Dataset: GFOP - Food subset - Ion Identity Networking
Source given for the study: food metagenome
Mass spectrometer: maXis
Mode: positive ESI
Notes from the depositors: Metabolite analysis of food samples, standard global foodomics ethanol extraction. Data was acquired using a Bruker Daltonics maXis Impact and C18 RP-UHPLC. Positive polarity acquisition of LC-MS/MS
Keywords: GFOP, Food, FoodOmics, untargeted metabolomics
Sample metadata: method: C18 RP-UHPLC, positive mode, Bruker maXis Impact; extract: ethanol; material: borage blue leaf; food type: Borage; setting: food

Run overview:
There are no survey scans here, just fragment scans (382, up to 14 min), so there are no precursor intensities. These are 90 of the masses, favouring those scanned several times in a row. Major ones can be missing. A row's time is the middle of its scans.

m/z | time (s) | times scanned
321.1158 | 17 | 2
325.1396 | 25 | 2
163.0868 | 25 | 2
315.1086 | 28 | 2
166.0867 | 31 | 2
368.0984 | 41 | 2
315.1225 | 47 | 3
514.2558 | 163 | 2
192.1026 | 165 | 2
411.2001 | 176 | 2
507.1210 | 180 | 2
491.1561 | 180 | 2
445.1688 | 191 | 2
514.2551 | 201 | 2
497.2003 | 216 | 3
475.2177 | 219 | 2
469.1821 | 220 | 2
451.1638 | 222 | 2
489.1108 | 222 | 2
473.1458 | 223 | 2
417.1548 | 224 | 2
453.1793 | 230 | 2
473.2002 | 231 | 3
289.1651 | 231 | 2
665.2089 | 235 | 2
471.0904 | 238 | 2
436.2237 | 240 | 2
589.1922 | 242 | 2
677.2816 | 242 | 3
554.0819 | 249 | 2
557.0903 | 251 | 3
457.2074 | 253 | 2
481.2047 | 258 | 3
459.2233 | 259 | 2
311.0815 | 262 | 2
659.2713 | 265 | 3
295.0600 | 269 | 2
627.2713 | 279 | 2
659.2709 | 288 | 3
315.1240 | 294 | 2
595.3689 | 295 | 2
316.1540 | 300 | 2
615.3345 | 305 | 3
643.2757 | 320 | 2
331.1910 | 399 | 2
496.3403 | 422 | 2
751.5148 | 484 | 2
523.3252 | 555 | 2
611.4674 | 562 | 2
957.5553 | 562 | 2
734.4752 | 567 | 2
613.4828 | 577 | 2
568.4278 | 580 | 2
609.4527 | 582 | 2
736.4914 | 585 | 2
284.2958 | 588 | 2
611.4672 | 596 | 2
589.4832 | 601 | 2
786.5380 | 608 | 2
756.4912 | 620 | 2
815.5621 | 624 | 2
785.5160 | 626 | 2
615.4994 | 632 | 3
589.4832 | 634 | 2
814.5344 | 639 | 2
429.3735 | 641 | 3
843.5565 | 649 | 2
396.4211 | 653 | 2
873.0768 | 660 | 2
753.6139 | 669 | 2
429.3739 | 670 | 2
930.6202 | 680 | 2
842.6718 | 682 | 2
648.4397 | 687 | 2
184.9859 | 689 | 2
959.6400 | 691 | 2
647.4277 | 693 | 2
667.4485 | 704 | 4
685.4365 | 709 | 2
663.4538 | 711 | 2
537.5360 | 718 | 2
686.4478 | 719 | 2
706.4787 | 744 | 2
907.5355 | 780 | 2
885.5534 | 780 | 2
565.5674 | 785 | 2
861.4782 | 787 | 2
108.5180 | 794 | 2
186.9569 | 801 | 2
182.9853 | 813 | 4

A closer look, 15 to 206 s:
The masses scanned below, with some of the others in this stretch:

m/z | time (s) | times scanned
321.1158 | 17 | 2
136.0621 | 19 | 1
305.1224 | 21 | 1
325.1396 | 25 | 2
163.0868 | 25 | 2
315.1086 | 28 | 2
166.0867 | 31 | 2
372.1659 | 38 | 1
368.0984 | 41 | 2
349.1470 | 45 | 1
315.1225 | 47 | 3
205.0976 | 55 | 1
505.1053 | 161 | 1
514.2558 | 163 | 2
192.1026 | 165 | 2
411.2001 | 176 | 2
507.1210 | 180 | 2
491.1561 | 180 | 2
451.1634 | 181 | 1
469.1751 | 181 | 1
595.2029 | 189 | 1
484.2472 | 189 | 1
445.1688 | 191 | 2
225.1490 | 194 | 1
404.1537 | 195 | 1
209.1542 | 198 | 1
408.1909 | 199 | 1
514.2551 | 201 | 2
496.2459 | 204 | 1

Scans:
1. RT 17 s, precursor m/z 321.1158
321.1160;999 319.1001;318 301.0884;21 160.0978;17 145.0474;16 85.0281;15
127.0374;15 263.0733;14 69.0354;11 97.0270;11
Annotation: Candidate ion formulas, none certain: C11H22NaO9+, score 0.33. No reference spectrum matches.

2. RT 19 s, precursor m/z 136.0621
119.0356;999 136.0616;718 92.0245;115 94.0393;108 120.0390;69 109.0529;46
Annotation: Composition C5H6N5+; not identified further. Confidence 1.00.
Peak assignments:
  m/z 92.0245 C4H2N3+ (loss of CH4N2)
  m/z 94.0393 C4H4N3+ (loss of CH2N2)
  m/z 119.0356 C5H3N4+ (loss of NH3)
  m/z 136.0616 C5H6N5+ precursor

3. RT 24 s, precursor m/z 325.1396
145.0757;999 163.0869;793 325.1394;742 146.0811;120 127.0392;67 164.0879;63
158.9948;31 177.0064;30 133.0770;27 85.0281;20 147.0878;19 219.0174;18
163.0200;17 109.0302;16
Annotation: Ion C15H21N2O6+, likely [M+H]+ of C15H20N2O6; structure open. Confidence 0.98.
Peak assignments:
  m/z 127.0392 C6H7O3+
  m/z 145.0757 C9H9N2+
  m/z 163.0869 C9H11N2O+
  m/z 325.1394 C15H21N2O6+ precursor
Ranked candidates for C15H20N2O6 [M+H]+:
  Cc1ccc2nc(COC3OC(CO)C(O)C(O)C3O)[nH]c2c1 (in silico), p=14%
  other, p=86%

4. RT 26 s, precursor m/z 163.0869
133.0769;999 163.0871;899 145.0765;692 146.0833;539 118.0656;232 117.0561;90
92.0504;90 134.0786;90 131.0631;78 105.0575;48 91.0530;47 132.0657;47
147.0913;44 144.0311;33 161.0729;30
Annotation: Composition C9H11N2O+; not identified further. Confidence 1.00.
Peak assignments:
  m/z 92.0504 C6H6N+ (loss of C3H5NO)
  m/z 118.0656 C8H8N+ (loss of CH3NO)
  m/z 133.0769 C8H9N2+ (loss of CH2O)
  m/z 145.0765 C9H9N2+ (loss of H2O)
  m/z 146.0833 C9H10N2+•
  m/z 163.0871 C9H11N2O+ precursor

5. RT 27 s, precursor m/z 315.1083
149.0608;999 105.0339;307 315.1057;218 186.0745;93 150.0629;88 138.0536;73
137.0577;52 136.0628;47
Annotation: Candidate ion formulas, none certain: C15H15N4O4+, score 0.36. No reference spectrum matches.

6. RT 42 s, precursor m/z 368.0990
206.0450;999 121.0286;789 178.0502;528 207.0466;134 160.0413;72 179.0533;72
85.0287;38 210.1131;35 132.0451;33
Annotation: Ion C16H18NO9+, likely [M+H]+ of C16H17NO9; structure open. Confidence 0.94.
Peak assignments:
  m/z 121.0286 C7H5O2+
  m/z 178.0502 C9H8NO3+
  m/z 206.0450 C10H8NO4+
Ranked candidates for C16H17NO9 [M+H]+:
  Xanthurenate-8-O-glucoside, O=C(O)c1cc(O)c2cccc(OC3OC(CO)C(O)C(O)C3O)c2n1, p=19%
  O=C(O)c1cc(OC2OC(CO)C(O)C(O)C2O)c2cccc(O)c2n1, p=3%
  other, p=78%

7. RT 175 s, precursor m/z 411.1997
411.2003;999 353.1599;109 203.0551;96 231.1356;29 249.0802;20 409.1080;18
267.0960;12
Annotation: Ion C19H32NaO8+, likely [M+Na]+ of C19H32O8; structure open.

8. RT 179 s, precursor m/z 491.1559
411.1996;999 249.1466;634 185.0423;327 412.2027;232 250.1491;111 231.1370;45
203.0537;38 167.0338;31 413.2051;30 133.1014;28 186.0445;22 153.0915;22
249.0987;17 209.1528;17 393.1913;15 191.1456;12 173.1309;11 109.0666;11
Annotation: Ion C19H32NaO11S+, likely [M+Na]+ of C19H32O11S; structure open. Confidence 0.99.
Peak assignments:
  m/z 231.1370 C13H20NaO2+
  m/z 249.1466 C13H22NaO3+
  m/z 411.1996 C19H32NaO8+ (loss of SO3)

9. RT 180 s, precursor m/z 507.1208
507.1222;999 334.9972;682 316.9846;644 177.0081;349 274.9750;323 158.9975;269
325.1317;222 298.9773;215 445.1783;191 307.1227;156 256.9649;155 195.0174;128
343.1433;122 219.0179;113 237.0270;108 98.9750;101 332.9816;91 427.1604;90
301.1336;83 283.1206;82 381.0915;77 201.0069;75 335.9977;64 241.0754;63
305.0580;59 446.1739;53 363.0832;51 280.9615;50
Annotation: Formula: undetermined. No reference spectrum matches.

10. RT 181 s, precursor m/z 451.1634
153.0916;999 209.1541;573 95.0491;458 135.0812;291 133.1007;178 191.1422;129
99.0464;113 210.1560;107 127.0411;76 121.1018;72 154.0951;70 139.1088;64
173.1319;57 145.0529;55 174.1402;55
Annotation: By mass alone: 135.0812 C9H11O+, 133.1007 C10H13+, 121.1018 C9H13+. Formula: undetermined. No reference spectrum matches.

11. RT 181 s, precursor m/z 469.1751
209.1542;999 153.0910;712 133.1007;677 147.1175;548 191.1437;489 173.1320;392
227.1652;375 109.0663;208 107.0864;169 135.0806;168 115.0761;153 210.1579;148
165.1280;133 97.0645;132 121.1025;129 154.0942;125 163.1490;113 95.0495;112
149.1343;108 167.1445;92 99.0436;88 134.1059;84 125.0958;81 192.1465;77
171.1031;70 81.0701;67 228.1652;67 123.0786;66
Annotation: Elutes with scan 8, and together they fit one molecule, C19H32O11S, as [M+Na]+ there and [M+H]+ here. So this ion is probably C19H33O11S+.
Peak assignments:
  m/z 81.0701 C6H9+
  m/z 95.0495 C6H7O+
  m/z 97.0645 C6H9O+
  m/z 99.0436 C5H7O2+
  m/z 107.0864 C8H11+
  m/z 115.0761 C6H11O2+
  m/z 125.0958 C8H13O+
  m/z 133.1007 C10H13+
  m/z 135.0806 C9H11O+
  m/z 147.1175 C11H15+
  m/z 153.0910 C9H13O2+
  m/z 163.1490 C12H19+
  m/z 165.1280 C11H17O+
  m/z 173.1320 C13H17+
  m/z 191.1437 C13H19O+
  m/z 209.1542 C13H21O2+
  m/z 227.1652 C13H23O3+
Ranked candidates for C19H32O11S [M+H]+:
  CC(C=CC1(O)C(C)CC(=O)CC1(C)C)OC1OC(CO)C(O)C(OS(=O)(=O)O)C1O, p=15%
  other, p=85%

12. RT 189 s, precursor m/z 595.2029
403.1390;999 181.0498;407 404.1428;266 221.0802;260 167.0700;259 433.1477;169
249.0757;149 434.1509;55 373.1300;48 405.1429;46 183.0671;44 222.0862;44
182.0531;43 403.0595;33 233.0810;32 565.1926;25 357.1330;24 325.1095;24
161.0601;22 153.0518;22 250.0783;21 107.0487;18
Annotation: Composition C28H35O14+; not identified further. Confidence 1.00.
Peak assignments:
  m/z 167.0700 C9H11O3+
  m/z 181.0498 C9H9O4+
  m/z 221.0802 C12H13O4+
  m/z 249.0757 C13H13O5+
  m/z 373.1300 C20H21O7+
  m/z 403.1390 C21H23O8+
  m/z 433.1477 C22H25O9+

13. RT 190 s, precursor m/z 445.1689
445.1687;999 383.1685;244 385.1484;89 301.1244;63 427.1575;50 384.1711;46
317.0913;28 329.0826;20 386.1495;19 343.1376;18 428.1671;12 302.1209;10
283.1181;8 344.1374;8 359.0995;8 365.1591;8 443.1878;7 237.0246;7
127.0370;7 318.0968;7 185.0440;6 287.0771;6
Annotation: Ion C18H30NaO11+, likely [M+Na]+ of C18H30O11; structure open. Confidence 0.97.
Peak assignments:
  m/z 383.1685 C17H28NaO8+ (loss of CH2O3)
  m/z 385.1484 C16H26NaO9+ (loss of C2H4O2)
  m/z 427.1575 C18H28NaO10+ (loss of H2O)
  m/z 445.1687 C18H30NaO11+ precursor

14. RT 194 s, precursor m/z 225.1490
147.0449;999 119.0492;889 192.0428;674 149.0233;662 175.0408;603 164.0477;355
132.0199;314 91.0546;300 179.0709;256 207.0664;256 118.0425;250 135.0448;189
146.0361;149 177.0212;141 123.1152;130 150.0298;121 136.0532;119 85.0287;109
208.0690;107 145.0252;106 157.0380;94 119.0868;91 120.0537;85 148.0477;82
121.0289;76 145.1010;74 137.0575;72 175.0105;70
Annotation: Tentative composition C13H21O3+. The call may need more than this one scan. Some main peaks are unassigned, so the spectrum may be mixed.

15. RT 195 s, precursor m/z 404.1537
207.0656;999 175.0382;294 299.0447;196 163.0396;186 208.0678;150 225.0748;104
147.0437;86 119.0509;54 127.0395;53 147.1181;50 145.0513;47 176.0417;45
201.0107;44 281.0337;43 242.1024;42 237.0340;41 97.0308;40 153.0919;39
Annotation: By mass alone: 147.1181 C11H15+, 127.0395 C6H7O3+. Formula: undetermined. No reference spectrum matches.

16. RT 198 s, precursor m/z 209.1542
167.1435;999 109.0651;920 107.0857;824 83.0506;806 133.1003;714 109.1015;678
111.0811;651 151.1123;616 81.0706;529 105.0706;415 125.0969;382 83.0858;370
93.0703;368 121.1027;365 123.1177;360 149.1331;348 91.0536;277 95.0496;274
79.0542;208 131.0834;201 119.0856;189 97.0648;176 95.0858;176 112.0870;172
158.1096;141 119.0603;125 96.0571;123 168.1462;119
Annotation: Composition C13H21O2+; not identified further. Confidence 1.00.
Peak assignments:
  m/z 79.0542 C6H7+
  m/z 81.0706 C6H9+
  m/z 83.0858 C6H11+
  m/z 91.0536 C7H7+
  m/z 93.0703 C7H9+
  m/z 95.0496 C6H7O+
  m/z 95.0858 C7H11+
  m/z 97.0648 C6H9O+
  m/z 105.0706 C8H9+
  m/z 107.0857 C8H11+
  m/z 109.0651 C7H9O+
  m/z 109.1015 C8H13+
  m/z 111.0811 C7H11O+ (loss of C6H10O)
  m/z 119.0856 C9H11+ (loss of C4H10O2)
  m/z 123.1177 C9H15+ (loss of C4H6O2)
  m/z 125.0969 C8H13O+ (loss of C5H8O)
  m/z 149.1331 C11H17+ (loss of C2H4O2)
  m/z 151.1123 C10H15O+ (loss of C3H6O)
  m/z 158.1096 C12H14+•
  m/z 167.1435 C11H19O+ (loss of C2H2O)

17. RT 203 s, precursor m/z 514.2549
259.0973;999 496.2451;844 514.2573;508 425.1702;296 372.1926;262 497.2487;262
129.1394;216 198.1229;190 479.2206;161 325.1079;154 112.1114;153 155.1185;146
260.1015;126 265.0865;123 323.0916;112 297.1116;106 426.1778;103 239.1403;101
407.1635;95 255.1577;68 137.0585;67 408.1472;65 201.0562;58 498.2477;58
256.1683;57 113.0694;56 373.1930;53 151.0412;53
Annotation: Tentative composition C27H36N3O7+. Confidence 0.65.
Peak assignments:
  m/z 112.1114 C7H14N+
  m/z 129.1394 C7H17N2+
  m/z 155.1185 C8H15N2O+
  m/z 201.0562 C12H9O3+
  m/z 239.1403 C12H19N2O3+
  m/z 259.0973 C15H15O4+
  m/z 265.0865 C17H13O3+
  m/z 323.0916 C19H15O5+
  m/z 325.1079 C19H17O5+
  m/z 372.1926 C20H26N3O4+
  m/z 373.1930 C24H25N2O2+
  m/z 425.1702 C23H25N2O6+ (loss of C4H11NO)
  m/z 426.1778 C23H26N2O6+•
  m/z 479.2206 C27H31N2O6+ (loss of H2O + NH3)
  m/z 496.2451 C27H34N3O6+ (loss of H2O)
  m/z 514.2573 C27H36N3O7+ precursor

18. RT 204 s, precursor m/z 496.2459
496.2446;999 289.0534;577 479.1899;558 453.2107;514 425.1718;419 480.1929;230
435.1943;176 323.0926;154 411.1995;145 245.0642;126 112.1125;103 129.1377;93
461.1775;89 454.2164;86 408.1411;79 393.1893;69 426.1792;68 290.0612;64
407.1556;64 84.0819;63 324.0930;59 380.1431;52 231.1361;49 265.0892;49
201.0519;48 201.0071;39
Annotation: Tentative composition C27H34N3O6+. A better scan would help confirm this.

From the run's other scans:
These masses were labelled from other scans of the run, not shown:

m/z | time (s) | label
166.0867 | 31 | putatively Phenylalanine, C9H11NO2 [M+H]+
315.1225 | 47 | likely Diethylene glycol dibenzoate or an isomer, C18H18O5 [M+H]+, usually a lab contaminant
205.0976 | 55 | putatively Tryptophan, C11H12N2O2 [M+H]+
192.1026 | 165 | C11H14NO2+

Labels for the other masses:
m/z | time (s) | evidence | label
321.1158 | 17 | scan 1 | no label
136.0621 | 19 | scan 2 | C5H6N5+
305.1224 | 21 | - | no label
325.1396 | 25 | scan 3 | probably C15H20N2O6 [M+H]+
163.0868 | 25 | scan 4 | C9H11N2O+
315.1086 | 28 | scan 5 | no label
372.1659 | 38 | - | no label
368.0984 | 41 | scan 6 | probably C16H17NO9 [M+H]+
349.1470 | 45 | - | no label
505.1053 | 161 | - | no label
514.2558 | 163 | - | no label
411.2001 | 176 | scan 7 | probably C19H32O8 [M+Na]+
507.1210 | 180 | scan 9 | no label
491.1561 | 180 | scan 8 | probably C19H32O11S [M+Na]+
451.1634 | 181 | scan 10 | no label
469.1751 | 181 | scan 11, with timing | probably [M+H]+ of the molecule that gives 491.1561 (C19H32O11S)
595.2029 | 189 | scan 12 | C28H35O14+
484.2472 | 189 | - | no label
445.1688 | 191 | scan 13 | probably C18H30O11 [M+Na]+
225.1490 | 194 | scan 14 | tentatively C13H21O3+ (the spectrum may be mixed)
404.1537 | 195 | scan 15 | no label
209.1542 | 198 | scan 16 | C13H21O2+
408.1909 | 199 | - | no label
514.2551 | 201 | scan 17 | tentatively C27H36N3O7+
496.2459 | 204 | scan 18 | tentatively C27H34N3O6+

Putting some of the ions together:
- At 180 s, 2 masses probably come from one molecule, C19H32O11S: 491.1561 [M+Na]+ and 469.1751 [M+H]+.